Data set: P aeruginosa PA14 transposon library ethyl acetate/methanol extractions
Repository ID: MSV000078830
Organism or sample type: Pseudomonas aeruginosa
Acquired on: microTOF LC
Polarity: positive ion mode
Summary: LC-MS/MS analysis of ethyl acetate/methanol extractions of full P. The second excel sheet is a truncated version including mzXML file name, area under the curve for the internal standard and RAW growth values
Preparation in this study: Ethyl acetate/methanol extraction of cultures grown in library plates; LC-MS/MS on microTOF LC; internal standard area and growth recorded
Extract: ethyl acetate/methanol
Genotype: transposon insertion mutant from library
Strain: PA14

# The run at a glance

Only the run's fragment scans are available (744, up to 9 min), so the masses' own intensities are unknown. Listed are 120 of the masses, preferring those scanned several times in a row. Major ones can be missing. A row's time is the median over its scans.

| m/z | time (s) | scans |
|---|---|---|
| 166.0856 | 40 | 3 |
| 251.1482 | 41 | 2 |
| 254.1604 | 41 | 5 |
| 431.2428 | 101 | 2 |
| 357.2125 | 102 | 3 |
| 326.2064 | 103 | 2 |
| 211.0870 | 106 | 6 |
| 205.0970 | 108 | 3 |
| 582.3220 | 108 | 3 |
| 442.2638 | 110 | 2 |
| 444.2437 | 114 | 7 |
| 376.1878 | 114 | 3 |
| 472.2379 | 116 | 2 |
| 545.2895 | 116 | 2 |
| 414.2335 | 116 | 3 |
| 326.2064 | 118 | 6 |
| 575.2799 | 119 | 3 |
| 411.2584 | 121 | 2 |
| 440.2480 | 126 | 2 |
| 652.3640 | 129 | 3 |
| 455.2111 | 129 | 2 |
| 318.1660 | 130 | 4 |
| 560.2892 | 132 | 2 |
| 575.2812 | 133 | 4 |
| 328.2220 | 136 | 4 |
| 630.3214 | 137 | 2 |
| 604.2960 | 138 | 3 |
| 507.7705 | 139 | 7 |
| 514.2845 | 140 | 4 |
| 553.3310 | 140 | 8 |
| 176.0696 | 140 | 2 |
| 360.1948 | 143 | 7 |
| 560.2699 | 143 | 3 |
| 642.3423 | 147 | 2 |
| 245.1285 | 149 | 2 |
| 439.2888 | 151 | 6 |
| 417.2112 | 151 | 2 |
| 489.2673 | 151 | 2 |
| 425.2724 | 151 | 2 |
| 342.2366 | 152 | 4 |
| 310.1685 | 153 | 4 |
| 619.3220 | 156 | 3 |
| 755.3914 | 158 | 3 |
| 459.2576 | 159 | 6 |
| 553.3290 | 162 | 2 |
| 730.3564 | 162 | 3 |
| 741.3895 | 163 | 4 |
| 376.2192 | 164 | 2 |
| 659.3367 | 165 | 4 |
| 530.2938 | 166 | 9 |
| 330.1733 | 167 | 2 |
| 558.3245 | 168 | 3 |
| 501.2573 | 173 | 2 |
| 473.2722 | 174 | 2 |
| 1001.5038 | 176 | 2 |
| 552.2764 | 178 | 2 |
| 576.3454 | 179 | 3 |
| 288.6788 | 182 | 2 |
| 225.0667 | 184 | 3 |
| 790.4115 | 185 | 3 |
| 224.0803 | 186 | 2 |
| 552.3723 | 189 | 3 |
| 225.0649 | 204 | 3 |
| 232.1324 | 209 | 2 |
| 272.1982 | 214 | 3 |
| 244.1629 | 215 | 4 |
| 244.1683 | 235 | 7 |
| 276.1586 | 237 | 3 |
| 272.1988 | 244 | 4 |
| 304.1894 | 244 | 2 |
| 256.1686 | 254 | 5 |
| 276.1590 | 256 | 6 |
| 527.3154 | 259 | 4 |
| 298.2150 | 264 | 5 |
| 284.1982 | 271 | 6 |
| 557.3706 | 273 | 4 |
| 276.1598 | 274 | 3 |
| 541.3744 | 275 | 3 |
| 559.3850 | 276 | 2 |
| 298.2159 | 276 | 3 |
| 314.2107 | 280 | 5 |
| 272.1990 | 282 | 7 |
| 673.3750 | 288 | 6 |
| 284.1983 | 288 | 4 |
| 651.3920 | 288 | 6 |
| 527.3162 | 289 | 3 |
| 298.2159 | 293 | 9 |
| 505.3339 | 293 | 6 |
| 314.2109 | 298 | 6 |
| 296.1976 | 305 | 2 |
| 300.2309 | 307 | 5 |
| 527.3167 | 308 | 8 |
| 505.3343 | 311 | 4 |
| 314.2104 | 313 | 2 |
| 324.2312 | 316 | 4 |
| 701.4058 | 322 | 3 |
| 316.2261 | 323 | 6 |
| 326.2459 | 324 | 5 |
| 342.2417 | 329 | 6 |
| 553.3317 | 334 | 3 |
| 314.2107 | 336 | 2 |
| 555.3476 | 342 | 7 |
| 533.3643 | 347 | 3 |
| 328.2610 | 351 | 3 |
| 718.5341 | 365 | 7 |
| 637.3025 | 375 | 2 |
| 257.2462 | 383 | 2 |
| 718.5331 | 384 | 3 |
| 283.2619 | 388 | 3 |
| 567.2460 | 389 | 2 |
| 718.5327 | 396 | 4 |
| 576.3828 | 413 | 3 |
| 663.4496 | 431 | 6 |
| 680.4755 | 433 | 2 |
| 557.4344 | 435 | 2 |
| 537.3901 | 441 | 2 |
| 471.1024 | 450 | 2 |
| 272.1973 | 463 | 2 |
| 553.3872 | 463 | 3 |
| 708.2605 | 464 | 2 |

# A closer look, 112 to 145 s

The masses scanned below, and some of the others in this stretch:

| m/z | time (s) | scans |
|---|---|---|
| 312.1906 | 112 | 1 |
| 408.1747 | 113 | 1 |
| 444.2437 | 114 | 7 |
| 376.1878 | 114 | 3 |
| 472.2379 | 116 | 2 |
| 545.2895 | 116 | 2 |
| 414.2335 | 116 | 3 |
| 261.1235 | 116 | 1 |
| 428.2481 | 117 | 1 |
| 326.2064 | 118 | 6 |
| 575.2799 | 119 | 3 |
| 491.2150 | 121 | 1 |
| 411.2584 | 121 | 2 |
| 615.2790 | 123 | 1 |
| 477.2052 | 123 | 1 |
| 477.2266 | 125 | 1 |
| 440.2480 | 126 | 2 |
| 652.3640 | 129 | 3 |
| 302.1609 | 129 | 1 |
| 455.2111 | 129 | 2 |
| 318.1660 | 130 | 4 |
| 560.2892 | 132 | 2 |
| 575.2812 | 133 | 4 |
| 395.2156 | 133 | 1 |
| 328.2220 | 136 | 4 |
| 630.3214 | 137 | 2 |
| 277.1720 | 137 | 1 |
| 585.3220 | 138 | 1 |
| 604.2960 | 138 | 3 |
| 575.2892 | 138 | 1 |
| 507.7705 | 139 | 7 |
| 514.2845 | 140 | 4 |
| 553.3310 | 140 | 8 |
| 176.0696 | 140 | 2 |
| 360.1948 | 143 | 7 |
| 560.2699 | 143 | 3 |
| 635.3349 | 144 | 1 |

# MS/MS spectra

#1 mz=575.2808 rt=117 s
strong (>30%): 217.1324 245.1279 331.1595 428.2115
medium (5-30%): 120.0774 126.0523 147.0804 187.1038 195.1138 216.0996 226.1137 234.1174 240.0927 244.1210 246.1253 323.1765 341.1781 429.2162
Tentatively NC(=O)CCC(NC(=O)C1CCCN1C(=O)C1CCCN1C(=O)C(N)Cc1ccccc1)C(=O)NC(CO)C(=O)O or a related isomer (C27H38N6O8, [M+H]+). A better scan would help confirm this.

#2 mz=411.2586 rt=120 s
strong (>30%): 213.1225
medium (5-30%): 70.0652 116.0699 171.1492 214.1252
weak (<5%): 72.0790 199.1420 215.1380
Tentative composition C20H35N4O5+. A better scan would help confirm this.
Chance of each structure for C20H34N4O5 [M+H]+:
  CC(C)C(N)C(=O)NC(C(=O)N1CCCC1C(=O)N1CCCC1C(=O)O)C(C)C: 0.31
  CC(C)C(N)C(=O)N1CCCC1C(=O)OC(=O)C1CCCN1C(=O)C(N)C(C)C: 0.05
  something else: 0.64

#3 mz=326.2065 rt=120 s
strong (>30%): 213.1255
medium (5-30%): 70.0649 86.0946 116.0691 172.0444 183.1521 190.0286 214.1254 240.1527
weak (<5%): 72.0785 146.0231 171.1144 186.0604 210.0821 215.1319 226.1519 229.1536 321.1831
Ion C16H28N3O4+, likely [M+H]+ of C16H27N3O4; structure open.
Chance of each structure for C16H27N3O4 [M+H]+:
  Ile-Pro-Pro, CCC(C)C(N)C(=O)N1CCCC1C(=O)N1CCCC1C(=O)O: 0.35
  Leu-Pro-Pro, CC(C)CC(N)C(=O)N1CCCC1C(=O)N1CCCC1C(=O)O: 0.34
  something else: 0.31

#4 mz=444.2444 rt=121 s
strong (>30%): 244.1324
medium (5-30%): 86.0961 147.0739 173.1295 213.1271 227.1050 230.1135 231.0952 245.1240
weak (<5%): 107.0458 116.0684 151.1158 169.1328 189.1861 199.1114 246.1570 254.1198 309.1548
Ion C19H34N5O7+, likely [M+H]+ of C19H33N5O7; structure open. A better scan would help confirm this.

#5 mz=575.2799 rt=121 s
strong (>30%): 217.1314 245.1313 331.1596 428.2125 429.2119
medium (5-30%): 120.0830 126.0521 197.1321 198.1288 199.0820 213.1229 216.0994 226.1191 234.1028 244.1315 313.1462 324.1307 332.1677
Tentatively NC(=O)CCC(NC(=O)C1CCCN1C(=O)C1CCCN1C(=O)C(N)Cc1ccccc1)C(=O)NC(CO)C(=O)O or a related isomer (C27H38N6O8, [M+H]+). Class: Polypeptides. A better scan would help confirm this.

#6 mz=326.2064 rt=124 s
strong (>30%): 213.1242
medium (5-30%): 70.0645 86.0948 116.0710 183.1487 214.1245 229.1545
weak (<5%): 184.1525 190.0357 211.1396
Tentatively Ile-Pro-Pro, CCC(C)C(N)C(=O)N1CCCC1C(=O)N1CCCC1C(=O)O or a related isomer (C16H27N3O4, [M+H]+).
Chance of each structure for C16H27N3O4 [M+H]+:
  Ile-Pro-Pro, CCC(C)C(N)C(=O)N1CCCC1C(=O)N1CCCC1C(=O)O: 0.34
  Leu-Pro-Pro, CC(C)CC(N)C(=O)N1CCCC1C(=O)N1CCCC1C(=O)O: 0.30
  something else: 0.36

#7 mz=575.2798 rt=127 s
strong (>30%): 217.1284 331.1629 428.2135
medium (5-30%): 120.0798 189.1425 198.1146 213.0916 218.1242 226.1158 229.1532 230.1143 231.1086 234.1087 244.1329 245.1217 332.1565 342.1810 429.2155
Tentative composition C27H39N6O8+. A better scan would help confirm this.
Chance of each structure for C27H38N6O8 [M+H]+:
  NC(=O)CCC(NC(=O)C1CCCN1C(=O)C1CCCN1C(=O)C(N)Cc1ccccc1)C(=O)NC(CO)C(=O)O: 0.25
  something else: 0.75

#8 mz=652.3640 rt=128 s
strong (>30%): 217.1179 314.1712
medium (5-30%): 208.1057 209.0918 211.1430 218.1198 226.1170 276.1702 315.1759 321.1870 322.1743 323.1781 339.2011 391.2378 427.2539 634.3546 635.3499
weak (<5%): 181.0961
Ion C30H50N7O9+, likely [M+H]+ of C30H49N7O9; structure open.
Chance of each structure for C30H49N7O9 [M+H]+:
  CC(C)CC(NC(=O)C1CCCN1C(=O)C(N)CCC(N)=O)C(=O)N1CCCC1C(=O)N1CCCC1C(=O)NC(C(=O)O)C(C)O (in silico): 0.13
  something else: 0.87

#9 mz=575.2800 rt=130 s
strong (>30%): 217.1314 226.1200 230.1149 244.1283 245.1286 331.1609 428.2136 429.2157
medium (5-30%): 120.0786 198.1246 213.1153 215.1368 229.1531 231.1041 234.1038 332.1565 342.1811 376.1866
Tentatively NC(=O)CCC(NC(=O)C1CCCN1C(=O)C1CCCN1C(=O)C(N)Cc1ccccc1)C(=O)NC(CO)C(=O)O or a related isomer (C27H38N6O8, [M+H]+). A better scan would help confirm this.

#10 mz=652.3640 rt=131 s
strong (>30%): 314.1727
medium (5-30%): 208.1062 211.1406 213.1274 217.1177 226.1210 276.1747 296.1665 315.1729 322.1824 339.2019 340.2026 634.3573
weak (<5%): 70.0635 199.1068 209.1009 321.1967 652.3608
Ion C30H50N7O9+, likely [M+H]+ of C30H49N7O9; structure open. Class: Polypeptides.
Chance of each structure for C30H49N7O9 [M+H]+:
  CC(C)CC(NC(=O)C1CCCN1C(=O)C(N)CCC(N)=O)C(=O)N1CCCC1C(=O)N1CCCC1C(=O)NC(C(=O)O)C(C)O (in silico): 0.13
  something else: 0.87

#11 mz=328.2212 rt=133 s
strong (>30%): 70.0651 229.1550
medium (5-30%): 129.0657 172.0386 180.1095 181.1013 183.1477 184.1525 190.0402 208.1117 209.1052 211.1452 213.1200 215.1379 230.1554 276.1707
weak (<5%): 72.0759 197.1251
Ion C16H30N3O4+, likely [M+H]+ of C16H29N3O4; structure open.
Chance of each structure for C16H29N3O4 [M+H]+:
  Diprotin B, CC(C)CC(NC(=O)C1CCCN1C(=O)C(N)C(C)C)C(=O)O: 0.14
  CCC(C)C(NC(=O)C1CCCN1C(=O)C(N)C(C)C)C(=O)O: 0.10
  something else: 0.76

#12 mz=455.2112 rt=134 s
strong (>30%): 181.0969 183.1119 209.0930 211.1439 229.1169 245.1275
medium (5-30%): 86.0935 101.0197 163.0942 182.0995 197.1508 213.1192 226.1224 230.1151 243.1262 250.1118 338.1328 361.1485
Ion C20H31N4O8+, likely [M+H]+ of C20H30N4O8; structure open. A better scan would help confirm this.
Chance of each structure for C20H30N4O8 [M+H]+:
  CC(C)C(NC(=O)C1CCCN1C(=O)C(CCC(=O)O)NC(=O)C1CCC(=O)N1)C(=O)O (in silico): 0.16
  something else: 0.84

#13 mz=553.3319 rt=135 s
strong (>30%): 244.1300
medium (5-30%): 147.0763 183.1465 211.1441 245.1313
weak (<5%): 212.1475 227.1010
Tentatively CC(C)CC(N)C(=O)N1CCCC1C(=O)NC(C(=O)N1CCCC1C(=O)NC(CCC(N)=O)C(=O)O)C(C)C or a related isomer (C26H44N6O7, [M+H]+).

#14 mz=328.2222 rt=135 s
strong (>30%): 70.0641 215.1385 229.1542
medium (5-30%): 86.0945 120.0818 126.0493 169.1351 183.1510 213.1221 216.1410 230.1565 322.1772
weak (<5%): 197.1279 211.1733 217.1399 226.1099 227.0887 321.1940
Ion C16H30N3O4+, likely [M+H]+ of C16H29N3O4; structure open.
Chance of each structure for C16H29N3O4 [M+H]+:
  Ile-Pro-Val, CCC(C)C(N)C(=O)N1CCCC1C(=O)NC(C(=O)O)C(C)C: 0.29
  Leu-Pro-Val, CC(C)CC(N)C(=O)N1CCCC1C(=O)NC(C(=O)O)C(C)C: 0.10
  CCC(C)C(NC(=O)C1CCCN1C(=O)C(N)C(C)C)C(=O)O: 0.03
  something else: 0.58

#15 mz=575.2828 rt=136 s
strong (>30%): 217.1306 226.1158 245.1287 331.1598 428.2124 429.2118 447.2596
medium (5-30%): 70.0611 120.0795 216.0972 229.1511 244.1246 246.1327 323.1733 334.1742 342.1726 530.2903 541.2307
Peaks explained: 245.1287 C14H17N2O2+, 226.1158 C5H16N5O5+, 217.1306 C8H17N4O3+, 120.0795 C8H10N+. Tentative composition C27H39N6O8+.
Chance of each structure for C27H38N6O8 [M+H]+:
  NC(=O)CCC(NC(=O)C1CCCN1C(=O)C1CCCN1C(=O)C(N)Cc1ccccc1)C(=O)NC(CO)C(=O)O: 0.22
  something else: 0.78

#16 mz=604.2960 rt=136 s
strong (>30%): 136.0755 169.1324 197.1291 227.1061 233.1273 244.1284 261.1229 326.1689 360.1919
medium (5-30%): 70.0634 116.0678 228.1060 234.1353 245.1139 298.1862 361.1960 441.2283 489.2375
Ion C29H42N5O9+, likely [M+H]+ of C29H41N5O9; structure open. A better scan would help confirm this.
Chance of each structure for C29H41N5O9 [M+H]+:
  beta-casochemotide-1, CC(C)C(NC(=O)C1CCCN1C(=O)C(N)Cc1ccc(O)cc1)C(=O)NC(CCC(=O)O)C(=O)N1CCCC1C(=O)O: 0.43
  something else: 0.57

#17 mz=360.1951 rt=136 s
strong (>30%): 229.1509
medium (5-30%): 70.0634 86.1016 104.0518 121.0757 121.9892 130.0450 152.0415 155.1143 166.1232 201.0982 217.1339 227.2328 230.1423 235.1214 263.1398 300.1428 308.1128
Ion C16H30N3O4S+, likely [M+H]+ of C16H29N3O4S; structure open.
Chance of each structure for C16H29N3O4S [M+H]+:
  Met-Pro-Ile, CCC(C)C(NC(=O)C1CCCN1C(=O)C(N)CCSC)C(=O)O: 0.39
  Met-Pro-Leu, CSCCC(N)C(=O)N1CCCC1C(=O)NC(CC(C)C)C(=O)O: 0.09
  Met-Ile-Pro, CCC(C)C(NC(=O)C(N)CCSC)C(=O)N1CCCC1C(=O)O: 0.04
  something else: 0.48

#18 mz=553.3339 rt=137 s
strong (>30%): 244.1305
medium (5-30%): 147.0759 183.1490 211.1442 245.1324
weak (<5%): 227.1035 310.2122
Tentatively CC(C)CC(N)C(=O)N1CCCC1C(=O)NC(C(=O)N1CCCC1C(=O)NC(CCC(N)=O)C(=O)O)C(C)C or a related isomer (C26H44N6O7, [M+H]+).

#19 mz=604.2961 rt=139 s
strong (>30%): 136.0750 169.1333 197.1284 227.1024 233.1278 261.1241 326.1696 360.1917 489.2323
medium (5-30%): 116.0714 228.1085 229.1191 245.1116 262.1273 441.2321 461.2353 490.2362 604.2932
Fragments: 261.1241 C14H17N2O3+, 227.1024 C10H15N2O4+. [M+H]+ of C29H41N5O9; probably beta-casochemotide-1, CC(C)C(NC(=O)C1CCCN1C(=O)C(N)Cc1ccc(O)cc1)C(=O)NC(CCC(=O)O)C(=O)N1CCCC1C(=O)O or a near isomer.

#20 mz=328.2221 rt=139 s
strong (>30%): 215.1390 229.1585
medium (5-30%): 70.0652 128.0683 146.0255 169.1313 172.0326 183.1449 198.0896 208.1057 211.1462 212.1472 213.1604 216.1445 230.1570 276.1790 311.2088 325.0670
Ion C16H30N3O4+, likely [M+H]+ of C16H29N3O4; structure open.
Chance of each structure for C16H29N3O4 [M+H]+:
  Ile-Pro-Val, CCC(C)C(N)C(=O)N1CCCC1C(=O)NC(C(=O)O)C(C)C: 0.32
  CCC(C)C(NC(=O)C1CCCN1C(=O)C(N)C(C)C)C(=O)O: 0.12
  Diprotin B, CC(C)CC(NC(=O)C1CCCN1C(=O)C(N)C(C)C)C(=O)O: 0.06
  Leu-Pro-Val, CC(C)CC(N)C(=O)N1CCCC1C(=O)NC(C(=O)O)C(C)C: 0.05
  something else: 0.45

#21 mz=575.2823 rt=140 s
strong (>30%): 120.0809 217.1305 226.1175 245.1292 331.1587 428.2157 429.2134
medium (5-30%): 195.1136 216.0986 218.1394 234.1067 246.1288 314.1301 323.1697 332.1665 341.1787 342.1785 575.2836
Tentatively NC(=O)CCC(NC(=O)C1CCCN1C(=O)C1CCCN1C(=O)C(N)Cc1ccccc1)C(=O)NC(CO)C(=O)O or a related isomer (C27H38N6O8, [M+H]+). A better scan would help confirm this.

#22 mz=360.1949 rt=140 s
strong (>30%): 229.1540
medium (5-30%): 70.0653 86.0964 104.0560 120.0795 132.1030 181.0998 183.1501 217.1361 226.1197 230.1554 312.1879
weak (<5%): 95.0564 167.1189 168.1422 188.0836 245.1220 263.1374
Tentative composition C16H30N3O4S+.
Chance of each structure for C16H29N3O4S [M+H]+:
  Met-Pro-Ile, CCC(C)C(NC(=O)C1CCCN1C(=O)C(N)CCSC)C(=O)O: 0.22
  CSCCC(N)C(=O)N1CCC(C(=O)NC(C(=O)O)C(C)C)CC1: 0.22
  Met-Pro-Leu, CSCCC(N)C(=O)N1CCCC1C(=O)NC(CC(C)C)C(=O)O: 0.05
  something else: 0.51

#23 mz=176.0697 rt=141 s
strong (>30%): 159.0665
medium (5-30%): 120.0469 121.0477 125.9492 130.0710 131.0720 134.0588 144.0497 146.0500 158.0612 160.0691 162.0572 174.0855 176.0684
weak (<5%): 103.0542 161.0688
Tentative composition C10H10NO2+.

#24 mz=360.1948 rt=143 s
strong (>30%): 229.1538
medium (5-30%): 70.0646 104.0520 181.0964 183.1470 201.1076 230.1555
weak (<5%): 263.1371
Ion C16H30N3O4S+, likely [M+H]+ of C16H29N3O4S; structure open.
Chance of each structure for C16H29N3O4S [M+H]+:
  Met-Pro-Ile, CCC(C)C(NC(=O)C1CCCN1C(=O)C(N)CCSC)C(=O)O: 0.26
  Met-Pro-Leu, CSCCC(N)C(=O)N1CCCC1C(=O)NC(CC(C)C)C(=O)O: 0.21
  something else: 0.53

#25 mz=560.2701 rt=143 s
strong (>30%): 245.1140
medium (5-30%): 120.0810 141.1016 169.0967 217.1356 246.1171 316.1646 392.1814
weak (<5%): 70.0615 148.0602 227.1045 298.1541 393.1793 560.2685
Fragments: 245.1140 C10H17N2O5+, 217.1356 C13H17N2O+, 169.0967 C8H13N2O2+, 141.1016 C7H13N2O+, 120.0810 C8H10N+. [M+H]+ of C27H37N5O8; probably CC(N)C(=O)N1CCCC1C(=O)NC(Cc1ccccc1)C(=O)N1CCCC1C(=O)NC(CCC(=O)O)C(=O)O or a near isomer.

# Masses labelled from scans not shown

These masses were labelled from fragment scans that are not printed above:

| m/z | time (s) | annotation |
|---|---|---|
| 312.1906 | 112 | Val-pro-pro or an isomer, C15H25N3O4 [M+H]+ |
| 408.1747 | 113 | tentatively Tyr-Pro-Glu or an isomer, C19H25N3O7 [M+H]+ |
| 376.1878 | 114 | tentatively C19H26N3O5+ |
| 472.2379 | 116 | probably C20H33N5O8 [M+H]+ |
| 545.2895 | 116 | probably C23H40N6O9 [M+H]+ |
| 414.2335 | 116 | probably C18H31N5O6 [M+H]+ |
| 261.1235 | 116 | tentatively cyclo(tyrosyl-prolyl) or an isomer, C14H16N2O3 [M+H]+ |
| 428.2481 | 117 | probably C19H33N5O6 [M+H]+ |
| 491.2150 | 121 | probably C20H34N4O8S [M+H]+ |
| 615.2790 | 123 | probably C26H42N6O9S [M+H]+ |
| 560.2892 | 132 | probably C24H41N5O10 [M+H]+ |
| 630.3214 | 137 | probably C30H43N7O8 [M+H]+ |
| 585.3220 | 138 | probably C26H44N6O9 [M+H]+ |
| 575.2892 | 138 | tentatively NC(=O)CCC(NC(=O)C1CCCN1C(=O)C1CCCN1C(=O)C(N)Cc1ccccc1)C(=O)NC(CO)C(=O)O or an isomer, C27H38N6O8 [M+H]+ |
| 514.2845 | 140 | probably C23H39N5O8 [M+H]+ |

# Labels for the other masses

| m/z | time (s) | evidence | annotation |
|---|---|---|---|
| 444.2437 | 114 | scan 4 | probably C19H33N5O7 [M+H]+ |
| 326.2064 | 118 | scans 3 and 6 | tentatively Ile-Pro-Pro or an isomer, C16H27N3O4 [M+H]+ |
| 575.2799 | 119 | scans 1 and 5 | tentatively NC(=O)CCC(NC(=O)C1CCCN1C(=O)C1CCCN1C(=O)C(N)Cc1ccccc1)C(=O)NC(CO)C(=O)O or an isomer, C27H38N6O8 [M+H]+ |
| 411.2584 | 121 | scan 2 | tentatively C20H35N4O5+ |
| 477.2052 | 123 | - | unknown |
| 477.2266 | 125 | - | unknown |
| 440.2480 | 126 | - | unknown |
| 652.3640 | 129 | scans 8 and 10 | probably C30H49N7O9 [M+H]+ |
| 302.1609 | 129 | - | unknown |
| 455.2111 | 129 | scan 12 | probably C20H30N4O8 [M+H]+ |
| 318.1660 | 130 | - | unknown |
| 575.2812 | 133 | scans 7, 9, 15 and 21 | tentatively NC(=O)CCC(NC(=O)C1CCCN1C(=O)C1CCCN1C(=O)C(N)Cc1ccccc1)C(=O)NC(CO)C(=O)O or an isomer, C27H38N6O8 [M+H]+ |
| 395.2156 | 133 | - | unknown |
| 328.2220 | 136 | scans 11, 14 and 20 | probably C16H29N3O4 [M+H]+ |
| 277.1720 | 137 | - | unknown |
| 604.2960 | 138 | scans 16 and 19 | likely beta-casochemotide-1 or an isomer, C29H41N5O9 [M+H]+ |
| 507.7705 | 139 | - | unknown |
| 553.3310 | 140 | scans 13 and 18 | tentatively CC(C)CC(N)C(=O)N1CCCC1C(=O)NC(C(=O)N1CCCC1C(=O)NC(CCC(N)=O)C(=O)O)C(C)C or an isomer, C26H44N6O7 [M+H]+ |
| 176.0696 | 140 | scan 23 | tentatively C10H10NO2+ |
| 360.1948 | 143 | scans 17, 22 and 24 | probably C16H29N3O4S [M+H]+ |
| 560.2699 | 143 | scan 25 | likely CC(N)C(=O)N1CCCC1C(=O)NC(Cc1ccccc1)C(=O)N1CCCC1C(=O)NC(CCC(=O)O)C(=O)O or an isomer, C27H37N5O8 [M+H]+ |
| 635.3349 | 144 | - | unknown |